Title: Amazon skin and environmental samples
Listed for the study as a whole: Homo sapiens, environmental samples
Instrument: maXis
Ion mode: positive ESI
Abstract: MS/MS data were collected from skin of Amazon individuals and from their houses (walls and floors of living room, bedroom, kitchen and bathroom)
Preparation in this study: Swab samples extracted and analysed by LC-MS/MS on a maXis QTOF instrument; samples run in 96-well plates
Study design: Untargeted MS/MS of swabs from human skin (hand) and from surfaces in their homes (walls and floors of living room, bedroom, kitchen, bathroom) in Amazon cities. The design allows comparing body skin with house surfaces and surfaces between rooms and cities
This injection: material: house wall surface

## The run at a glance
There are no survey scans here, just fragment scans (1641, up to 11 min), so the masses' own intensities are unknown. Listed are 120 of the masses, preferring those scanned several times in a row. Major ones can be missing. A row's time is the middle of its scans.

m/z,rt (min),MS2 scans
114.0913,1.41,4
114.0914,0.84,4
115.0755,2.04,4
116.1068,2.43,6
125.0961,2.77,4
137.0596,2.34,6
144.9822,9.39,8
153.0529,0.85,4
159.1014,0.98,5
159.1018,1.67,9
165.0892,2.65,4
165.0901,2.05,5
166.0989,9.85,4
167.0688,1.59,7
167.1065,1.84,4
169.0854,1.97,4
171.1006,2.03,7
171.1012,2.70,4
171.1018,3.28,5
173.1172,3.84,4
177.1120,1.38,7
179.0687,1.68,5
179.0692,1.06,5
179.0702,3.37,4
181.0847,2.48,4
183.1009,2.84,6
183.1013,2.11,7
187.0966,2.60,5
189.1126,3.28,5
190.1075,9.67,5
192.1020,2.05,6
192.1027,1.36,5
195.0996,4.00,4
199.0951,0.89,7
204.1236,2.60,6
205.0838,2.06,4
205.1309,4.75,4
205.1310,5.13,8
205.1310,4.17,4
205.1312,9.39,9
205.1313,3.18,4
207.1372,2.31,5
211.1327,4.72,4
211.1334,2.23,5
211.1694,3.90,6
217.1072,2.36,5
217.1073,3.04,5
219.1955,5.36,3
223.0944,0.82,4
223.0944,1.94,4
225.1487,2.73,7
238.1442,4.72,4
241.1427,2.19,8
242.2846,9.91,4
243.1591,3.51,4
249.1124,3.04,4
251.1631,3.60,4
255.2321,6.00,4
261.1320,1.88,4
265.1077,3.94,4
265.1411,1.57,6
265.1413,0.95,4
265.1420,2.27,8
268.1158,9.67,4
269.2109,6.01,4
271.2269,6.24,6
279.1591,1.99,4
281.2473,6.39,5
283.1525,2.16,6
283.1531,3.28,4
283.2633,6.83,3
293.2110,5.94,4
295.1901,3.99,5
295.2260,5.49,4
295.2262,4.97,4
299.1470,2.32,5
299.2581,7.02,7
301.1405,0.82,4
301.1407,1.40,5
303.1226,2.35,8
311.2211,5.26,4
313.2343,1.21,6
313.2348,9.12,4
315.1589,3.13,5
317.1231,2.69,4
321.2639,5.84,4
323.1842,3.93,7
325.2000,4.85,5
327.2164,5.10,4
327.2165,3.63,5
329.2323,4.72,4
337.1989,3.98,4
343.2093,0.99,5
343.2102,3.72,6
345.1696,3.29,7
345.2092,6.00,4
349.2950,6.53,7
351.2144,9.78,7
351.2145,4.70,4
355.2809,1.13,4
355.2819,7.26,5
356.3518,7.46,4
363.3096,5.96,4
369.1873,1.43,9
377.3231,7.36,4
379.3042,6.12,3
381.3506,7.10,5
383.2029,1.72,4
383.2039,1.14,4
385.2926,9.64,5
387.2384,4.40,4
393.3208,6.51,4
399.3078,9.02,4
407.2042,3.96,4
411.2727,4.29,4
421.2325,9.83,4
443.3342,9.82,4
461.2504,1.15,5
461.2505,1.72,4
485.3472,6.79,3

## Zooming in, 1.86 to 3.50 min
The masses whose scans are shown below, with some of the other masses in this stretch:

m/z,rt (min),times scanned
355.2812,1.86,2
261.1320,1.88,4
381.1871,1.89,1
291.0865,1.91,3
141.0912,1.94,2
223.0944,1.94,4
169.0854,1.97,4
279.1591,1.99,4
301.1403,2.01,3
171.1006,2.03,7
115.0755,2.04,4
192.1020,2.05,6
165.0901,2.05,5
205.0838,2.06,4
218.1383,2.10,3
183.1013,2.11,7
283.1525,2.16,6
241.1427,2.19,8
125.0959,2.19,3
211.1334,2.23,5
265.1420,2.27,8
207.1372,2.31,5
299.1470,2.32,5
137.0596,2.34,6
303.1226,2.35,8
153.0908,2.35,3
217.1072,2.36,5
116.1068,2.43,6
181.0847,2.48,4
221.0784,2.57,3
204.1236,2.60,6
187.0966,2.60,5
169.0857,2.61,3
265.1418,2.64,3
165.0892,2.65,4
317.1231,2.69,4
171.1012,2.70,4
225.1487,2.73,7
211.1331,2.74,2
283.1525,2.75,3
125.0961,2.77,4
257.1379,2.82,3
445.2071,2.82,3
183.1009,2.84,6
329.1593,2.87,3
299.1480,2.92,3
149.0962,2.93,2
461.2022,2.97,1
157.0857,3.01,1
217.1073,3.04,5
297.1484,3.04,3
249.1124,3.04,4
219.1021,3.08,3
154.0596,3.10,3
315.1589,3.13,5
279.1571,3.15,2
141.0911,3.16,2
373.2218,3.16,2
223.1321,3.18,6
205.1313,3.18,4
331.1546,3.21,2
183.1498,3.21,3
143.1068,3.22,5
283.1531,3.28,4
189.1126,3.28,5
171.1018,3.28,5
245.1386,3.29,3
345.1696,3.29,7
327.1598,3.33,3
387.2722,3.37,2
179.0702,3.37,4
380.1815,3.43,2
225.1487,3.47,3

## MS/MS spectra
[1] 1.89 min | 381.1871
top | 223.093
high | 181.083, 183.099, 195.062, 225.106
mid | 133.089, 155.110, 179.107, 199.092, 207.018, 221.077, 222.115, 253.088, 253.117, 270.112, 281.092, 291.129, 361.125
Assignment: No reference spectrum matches. Formula: undetermined.

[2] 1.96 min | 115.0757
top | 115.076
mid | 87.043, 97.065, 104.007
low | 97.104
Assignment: Likely formula C6H10O2 ([M+H]+, ion C6H11O2+). (p = 0.97).
Annotated peaks:
115.076: C6H11O2+ precursor
97.065: C6H9O+ loss of H2O
87.043: C4H7O2+ loss of C2H4
Candidates for C6H10O2 [M+H]+, with the chance of each:
Gamma-Caprolactone, CCC1CCC(=O)O1 0.26
2-(oxetan-3-yl)oxetane, C1CC(C2COC2)O1 0.05
something else 0.69

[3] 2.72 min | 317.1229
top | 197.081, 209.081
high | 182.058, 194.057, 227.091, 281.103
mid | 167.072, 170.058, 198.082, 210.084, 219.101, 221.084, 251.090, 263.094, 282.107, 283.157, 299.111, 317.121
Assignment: Likely formula C14H20O8 ([M+H]+, ion C14H21O8+). (p = 0.95).
Annotated peaks:
317.121: C14H21O8+ precursor
299.111: C14H19O7+ loss of H2O
281.103: C14H17O6+ loss of 2 H2O
251.090: C13H15O5+
227.091: C11H15O5+ loss of C3H6O3
219.101: C13H15O3+
209.081: C11H13O4+
197.081: C10H13O4+
194.057: C10H10O4+•
182.058: C9H10O4+•
170.058: C8H10O4+•

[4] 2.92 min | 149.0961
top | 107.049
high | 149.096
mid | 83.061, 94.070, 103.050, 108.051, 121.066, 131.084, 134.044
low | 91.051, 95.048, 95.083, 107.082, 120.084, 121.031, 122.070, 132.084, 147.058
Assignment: Best ion formula, uncertain: C10H13O+. Possibly formed in the source. (p = 0.87).
Annotated peaks:
149.096: C10H13O+ precursor
107.049: C7H7O+ loss of C3H6

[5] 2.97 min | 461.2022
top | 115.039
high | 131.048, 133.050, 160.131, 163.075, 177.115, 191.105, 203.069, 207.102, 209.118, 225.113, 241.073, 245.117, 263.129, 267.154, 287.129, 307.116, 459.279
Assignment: Best ion formula, uncertain: C21H33O11+.

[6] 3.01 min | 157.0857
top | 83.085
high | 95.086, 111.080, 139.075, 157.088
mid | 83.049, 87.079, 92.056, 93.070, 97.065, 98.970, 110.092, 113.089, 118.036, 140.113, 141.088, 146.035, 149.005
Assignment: Ion formula C8H13O3+; adduct and structure open. (p = 0.99).
Annotated peaks:
139.075: C8H11O2+ loss of H2O
111.080: C7H11O+ loss of CH2O2
97.065: C6H9O+ loss of C2H4O2
95.086: C7H11+ loss of CH2O3
93.070: C7H9+ loss of CH2O2 + H2O
83.085: C6H11+ loss of C2H2O3
83.049: C5H7O+ loss of C3H6O2

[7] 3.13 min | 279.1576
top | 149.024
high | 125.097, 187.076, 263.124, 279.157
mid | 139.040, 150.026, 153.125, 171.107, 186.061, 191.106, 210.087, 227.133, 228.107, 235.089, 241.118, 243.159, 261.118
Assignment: Best ion formula, uncertain: C14H24NaO4+.

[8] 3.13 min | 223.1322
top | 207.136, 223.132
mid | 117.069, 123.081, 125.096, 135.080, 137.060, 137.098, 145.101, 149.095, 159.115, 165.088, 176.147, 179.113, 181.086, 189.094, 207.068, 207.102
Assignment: Best ion formula, uncertain: C13H19O3+.

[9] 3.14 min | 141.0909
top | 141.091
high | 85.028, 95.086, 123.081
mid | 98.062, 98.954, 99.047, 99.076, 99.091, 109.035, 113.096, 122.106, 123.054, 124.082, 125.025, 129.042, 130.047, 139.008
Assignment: Ion formula C8H13O2+; adduct and structure open.

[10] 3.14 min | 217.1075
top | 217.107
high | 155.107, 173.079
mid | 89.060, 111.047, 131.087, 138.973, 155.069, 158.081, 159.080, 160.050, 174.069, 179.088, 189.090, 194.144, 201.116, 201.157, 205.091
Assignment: Best ion formula, uncertain: C10H17O5+. Much of the strong signal is not assigned to this ion.

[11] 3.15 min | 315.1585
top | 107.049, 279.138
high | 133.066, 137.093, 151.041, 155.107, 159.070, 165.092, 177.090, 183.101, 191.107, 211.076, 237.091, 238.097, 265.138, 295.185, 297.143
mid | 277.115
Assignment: Likely formula C19H22O4 ([M+H]+, ion C19H23O4+).

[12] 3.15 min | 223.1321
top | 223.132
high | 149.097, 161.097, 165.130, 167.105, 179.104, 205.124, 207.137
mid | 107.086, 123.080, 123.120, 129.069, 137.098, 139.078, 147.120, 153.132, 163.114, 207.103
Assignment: Best ion formula, uncertain: C13H19O3+.

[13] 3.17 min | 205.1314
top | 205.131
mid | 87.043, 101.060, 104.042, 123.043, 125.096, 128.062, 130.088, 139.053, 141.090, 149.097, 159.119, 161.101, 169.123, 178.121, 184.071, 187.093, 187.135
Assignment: Best ion formula, uncertain: C10H18N2NaO+. Another ion of the same compound would help confirm this.

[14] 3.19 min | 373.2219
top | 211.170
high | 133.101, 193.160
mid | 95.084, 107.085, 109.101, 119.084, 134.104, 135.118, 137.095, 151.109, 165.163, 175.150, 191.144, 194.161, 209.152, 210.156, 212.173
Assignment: Likely formula C19H32O7 ([M+H]+, ion C19H33O7+). A better scan would help confirm this. (p = 0.77).
Annotated peaks:
211.170: C13H23O2+
193.160: C13H21O+
165.163: C12H21+
135.118: C10H15+
133.101: C10H13+
109.101: C8H13+
107.085: C8H11+

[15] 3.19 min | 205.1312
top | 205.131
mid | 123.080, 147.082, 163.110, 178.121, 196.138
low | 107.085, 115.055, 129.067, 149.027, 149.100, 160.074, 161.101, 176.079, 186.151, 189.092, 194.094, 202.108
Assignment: Ion formula C10H18N2NaO+; adduct and structure open. Another ion of the same compound would help confirm this.

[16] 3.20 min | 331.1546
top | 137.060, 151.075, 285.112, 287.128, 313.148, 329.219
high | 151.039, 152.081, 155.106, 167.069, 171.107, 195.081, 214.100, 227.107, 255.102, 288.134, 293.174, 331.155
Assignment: Likely formula C19H22O5 ([M+H]+, ion C19H23O5+).

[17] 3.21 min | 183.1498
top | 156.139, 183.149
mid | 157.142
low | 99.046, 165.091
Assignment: Likely formula C10H18N2O ([M+H]+, ion C10H19N2O+). A better scan would help confirm this. (p = 0.90).
Annotated peaks:
183.149: C10H19N2O+ precursor
156.139: C9H18NO+ loss of HCN

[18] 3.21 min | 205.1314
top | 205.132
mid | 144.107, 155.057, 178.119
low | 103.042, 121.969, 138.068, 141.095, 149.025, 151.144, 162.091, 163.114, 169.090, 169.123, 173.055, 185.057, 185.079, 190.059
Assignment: Ion formula C10H18N2NaO+; adduct and structure open. Another ion of the same compound would help confirm this.

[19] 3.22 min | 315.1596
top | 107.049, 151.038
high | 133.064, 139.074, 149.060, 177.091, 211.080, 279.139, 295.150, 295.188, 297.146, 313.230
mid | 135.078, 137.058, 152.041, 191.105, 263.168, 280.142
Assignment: Likely formula C19H22O4 ([M+H]+, ion C19H23O4+). Much of the strong signal is not assigned to this ion.

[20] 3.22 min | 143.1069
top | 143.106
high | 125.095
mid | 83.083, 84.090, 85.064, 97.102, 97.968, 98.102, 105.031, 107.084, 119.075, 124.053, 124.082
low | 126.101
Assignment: Ion formula C8H15O2+; adduct and structure open. A better scan would help confirm this.

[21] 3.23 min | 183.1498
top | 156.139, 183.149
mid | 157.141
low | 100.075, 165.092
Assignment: Ion formula C10H19N2O+; adduct and structure open. A better scan would help confirm this. (p = 0.95).
Annotated peaks:
183.149: C10H19N2O+ precursor
156.139: C9H18NO+ loss of HCN

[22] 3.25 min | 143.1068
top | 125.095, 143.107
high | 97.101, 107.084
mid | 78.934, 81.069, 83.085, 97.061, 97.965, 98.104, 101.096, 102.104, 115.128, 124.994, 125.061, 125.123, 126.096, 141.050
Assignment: Likely formula C8H14O2 ([M+H]+, ion C8H15O2+).

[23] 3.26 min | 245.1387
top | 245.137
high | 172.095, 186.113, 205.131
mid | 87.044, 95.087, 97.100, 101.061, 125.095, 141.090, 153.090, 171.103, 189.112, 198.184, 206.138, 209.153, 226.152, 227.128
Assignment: Ion formula C12H21O5+; adduct and structure open. A better scan would help confirm this.

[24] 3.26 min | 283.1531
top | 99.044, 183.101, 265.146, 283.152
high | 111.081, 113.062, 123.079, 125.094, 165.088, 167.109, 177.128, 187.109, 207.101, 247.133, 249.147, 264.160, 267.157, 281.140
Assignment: Best ion formula, uncertain: C15H23O5+.

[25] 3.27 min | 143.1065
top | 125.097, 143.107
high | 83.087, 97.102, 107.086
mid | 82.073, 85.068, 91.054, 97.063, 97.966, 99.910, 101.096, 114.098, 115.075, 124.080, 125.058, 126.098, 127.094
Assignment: Ion formula C8H15O2+; adduct and structure open. (p = 0.99). Class: Lactones.
Annotated peaks:
143.107: C8H15O2+ precursor
125.097: C8H13O+ loss of H2O
115.075: C6H11O2+ loss of C2H4
107.086: C8H11+ loss of 2 H2O
101.096: C6H13O+ loss of C2H2O
97.102: C7H13+ loss of CH2O2
91.054: C7H7+
Candidates for C8H14O2 [M+H]+, with the chance of each:
CCCC1CCCC(=O)O1 0.09
4,6-dimethyloxepan-2-one, CC1COC(=O)CC(C)C1 0.06
gamma-Octanolactone, CCCCC1CCC(=O)O1 0.04
7-ethyloxepan-2-one, CCC1CCCCC(=O)O1 0.03
something else 0.78

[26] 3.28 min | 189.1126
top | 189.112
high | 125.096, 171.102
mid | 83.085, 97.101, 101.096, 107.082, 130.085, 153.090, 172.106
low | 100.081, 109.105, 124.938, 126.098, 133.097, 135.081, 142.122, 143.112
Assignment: Likely formula C9H16O4 ([M+H]+, ion C9H17O4+). A better scan would help confirm this. (p = 0.83).
Annotated peaks:
189.112: C9H17O4+ precursor
171.102: C9H15O3+ loss of H2O
135.081: C9H11O+ loss of 3 H2O
125.096: C8H13O+ loss of CH2O2 + H2O
101.096: C6H13O+ loss of C3H4O3
97.101: C7H13+ loss of C2H4O4
83.085: C6H11+
Candidates for C9H16O4 [M+H]+, with the chance of each:
Azelaic acid, O=C(O)CCCCCCCC(=O)O 0.29
something else 0.71

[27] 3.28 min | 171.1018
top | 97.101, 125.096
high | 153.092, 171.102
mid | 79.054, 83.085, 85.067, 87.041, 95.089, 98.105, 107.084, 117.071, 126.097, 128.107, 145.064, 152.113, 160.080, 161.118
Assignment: Comes out with scan 26, and together they fit one molecule, C9H16O4, as [M+H]+ there and [M+H-H2O]+ here. That would make the ion C9H15O3+.
Annotated peaks:
171.102: C9H15O3+ precursor
125.096: C8H13O+ loss of CH2O2
117.071: C9H9+ loss of 3 H2O
97.101: C7H13+ loss of C2H2O3
83.085: C6H11+ loss of C3H4O3
79.054: C6H7+ loss of C3H8O3

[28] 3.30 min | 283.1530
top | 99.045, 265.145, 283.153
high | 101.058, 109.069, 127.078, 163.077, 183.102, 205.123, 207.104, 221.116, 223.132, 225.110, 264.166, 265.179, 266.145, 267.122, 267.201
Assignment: Best ion formula, uncertain: C15H23O5+.

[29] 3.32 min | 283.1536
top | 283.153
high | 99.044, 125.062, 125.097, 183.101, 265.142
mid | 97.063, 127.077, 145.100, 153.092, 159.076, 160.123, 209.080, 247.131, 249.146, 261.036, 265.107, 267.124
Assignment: Ion formula C15H23O5+; adduct and structure open. A better scan would help confirm this.

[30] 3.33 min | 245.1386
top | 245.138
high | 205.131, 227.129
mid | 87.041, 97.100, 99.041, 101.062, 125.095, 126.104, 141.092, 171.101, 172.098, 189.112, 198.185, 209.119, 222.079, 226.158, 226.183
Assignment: Ion formula C12H21O5+; adduct and structure open. A better scan would help confirm this.

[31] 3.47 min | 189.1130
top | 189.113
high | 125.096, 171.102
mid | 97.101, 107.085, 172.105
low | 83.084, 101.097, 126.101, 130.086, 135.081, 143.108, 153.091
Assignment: Azelaic acid, C9H16O4, [M+H]+, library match (level 2). SMILES O=C(O)CCCCCCCC(=O)O In shorthand, FA 9:1;O2. Compound class: Lipids and lipid-like molecules / Fatty Acyls.
Annotated peaks:
189.113: C9H17O4+ precursor
171.102: C9H15O3+ loss of H2O
153.091: C9H13O2+ loss of 2 H2O
143.108: C8H15O2+ loss of CH2O2
135.081: C9H11O+ loss of 3 H2O
125.096: C8H13O+ loss of CH2O2 + H2O
107.085: C8H11+
97.101: C7H13+ loss of C2H4O4

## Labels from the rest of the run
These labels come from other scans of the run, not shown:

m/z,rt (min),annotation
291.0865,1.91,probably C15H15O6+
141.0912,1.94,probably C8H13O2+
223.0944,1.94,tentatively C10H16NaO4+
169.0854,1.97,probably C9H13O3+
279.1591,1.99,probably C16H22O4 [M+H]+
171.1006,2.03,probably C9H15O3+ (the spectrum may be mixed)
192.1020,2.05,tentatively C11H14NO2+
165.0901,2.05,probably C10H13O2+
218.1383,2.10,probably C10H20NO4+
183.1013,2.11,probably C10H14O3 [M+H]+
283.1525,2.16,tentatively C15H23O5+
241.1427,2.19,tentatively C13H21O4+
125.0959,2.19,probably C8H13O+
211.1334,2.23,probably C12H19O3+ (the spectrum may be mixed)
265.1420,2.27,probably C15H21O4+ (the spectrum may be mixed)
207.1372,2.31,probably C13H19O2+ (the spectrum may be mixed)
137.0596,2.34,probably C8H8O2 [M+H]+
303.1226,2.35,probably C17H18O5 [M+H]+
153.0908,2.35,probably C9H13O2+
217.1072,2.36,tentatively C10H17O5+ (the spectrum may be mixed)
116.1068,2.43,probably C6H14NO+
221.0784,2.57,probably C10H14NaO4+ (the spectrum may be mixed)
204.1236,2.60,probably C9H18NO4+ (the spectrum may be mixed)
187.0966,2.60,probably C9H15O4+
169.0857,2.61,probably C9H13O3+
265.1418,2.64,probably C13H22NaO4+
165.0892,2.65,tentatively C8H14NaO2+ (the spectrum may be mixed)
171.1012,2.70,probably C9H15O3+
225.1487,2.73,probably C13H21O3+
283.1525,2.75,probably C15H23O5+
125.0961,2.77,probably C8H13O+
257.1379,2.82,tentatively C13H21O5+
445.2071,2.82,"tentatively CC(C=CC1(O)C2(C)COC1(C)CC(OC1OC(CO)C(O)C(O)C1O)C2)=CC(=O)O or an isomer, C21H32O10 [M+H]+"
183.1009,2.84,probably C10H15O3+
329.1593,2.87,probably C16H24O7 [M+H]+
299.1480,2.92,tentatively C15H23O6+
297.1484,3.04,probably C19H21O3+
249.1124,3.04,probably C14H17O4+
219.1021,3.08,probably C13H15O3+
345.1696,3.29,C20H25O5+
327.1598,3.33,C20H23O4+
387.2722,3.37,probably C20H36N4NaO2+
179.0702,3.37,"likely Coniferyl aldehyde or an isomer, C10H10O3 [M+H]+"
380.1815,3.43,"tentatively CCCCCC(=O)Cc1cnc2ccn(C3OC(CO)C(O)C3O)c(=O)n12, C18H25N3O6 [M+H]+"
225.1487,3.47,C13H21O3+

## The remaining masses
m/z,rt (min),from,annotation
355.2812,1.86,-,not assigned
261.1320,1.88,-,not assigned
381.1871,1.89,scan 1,not assigned
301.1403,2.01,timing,probably [M+Na]+ of the molecule that gives 279.1591 (C16H22O4)
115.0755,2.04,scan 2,probably C6H10O2 [M+H]+
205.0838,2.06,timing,probably [M+Na]+ of the molecule that gives 183.1013 (C10H14O3)
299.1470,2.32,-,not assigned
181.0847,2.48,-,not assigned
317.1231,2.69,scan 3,probably C14H20O8 [M+H]+
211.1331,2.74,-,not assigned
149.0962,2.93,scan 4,tentatively C10H13O+
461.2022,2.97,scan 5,tentatively C21H33O11+
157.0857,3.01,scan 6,C8H13O3+
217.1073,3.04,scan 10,tentatively C10H17O5+ (the spectrum may be mixed)
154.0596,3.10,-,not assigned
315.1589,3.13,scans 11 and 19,probably C19H22O4 [M+H]+
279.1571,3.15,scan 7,tentatively C14H24NaO4+
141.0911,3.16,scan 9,probably C8H13O2+
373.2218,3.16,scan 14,probably C19H32O7 [M+H]+
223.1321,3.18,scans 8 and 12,tentatively C13H19O3+
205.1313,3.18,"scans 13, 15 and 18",tentatively C10H18N2NaO+
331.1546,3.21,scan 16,probably C19H22O5 [M+H]+
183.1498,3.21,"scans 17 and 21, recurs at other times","probably C10H18N2O [M+H]+ (perhaps background, or a peak's tail)"
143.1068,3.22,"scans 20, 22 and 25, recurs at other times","probably C8H14O2 [M+H]+ (perhaps background, or a peak's tail)"
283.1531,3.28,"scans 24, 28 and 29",tentatively C15H23O5+
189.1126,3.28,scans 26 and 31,"putatively Azelaic acid, C9H16O4 [M+H]+"
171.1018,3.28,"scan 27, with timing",probably [M+H-H2O]+ of the molecule that gives 189.1126 (putatively Azelaic acid)
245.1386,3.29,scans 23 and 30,probably C12H21O5+

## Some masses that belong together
- At 1.99 min, 2 masses probably come from one molecule, C16H22O4: 279.1591 [M+H]+ and 301.1403 [M+Na]+.
- At 2.11 min, 2 masses probably come from one molecule, C10H14O3: 183.1013 [M+H]+ and 205.0838 [M+Na]+.
- At 3.28 min, 2 masses probably come from one molecule, putatively Azelaic acid (C9H16O4): 189.1126 [M+H]+ and 171.1018 [M+H-H2O]+.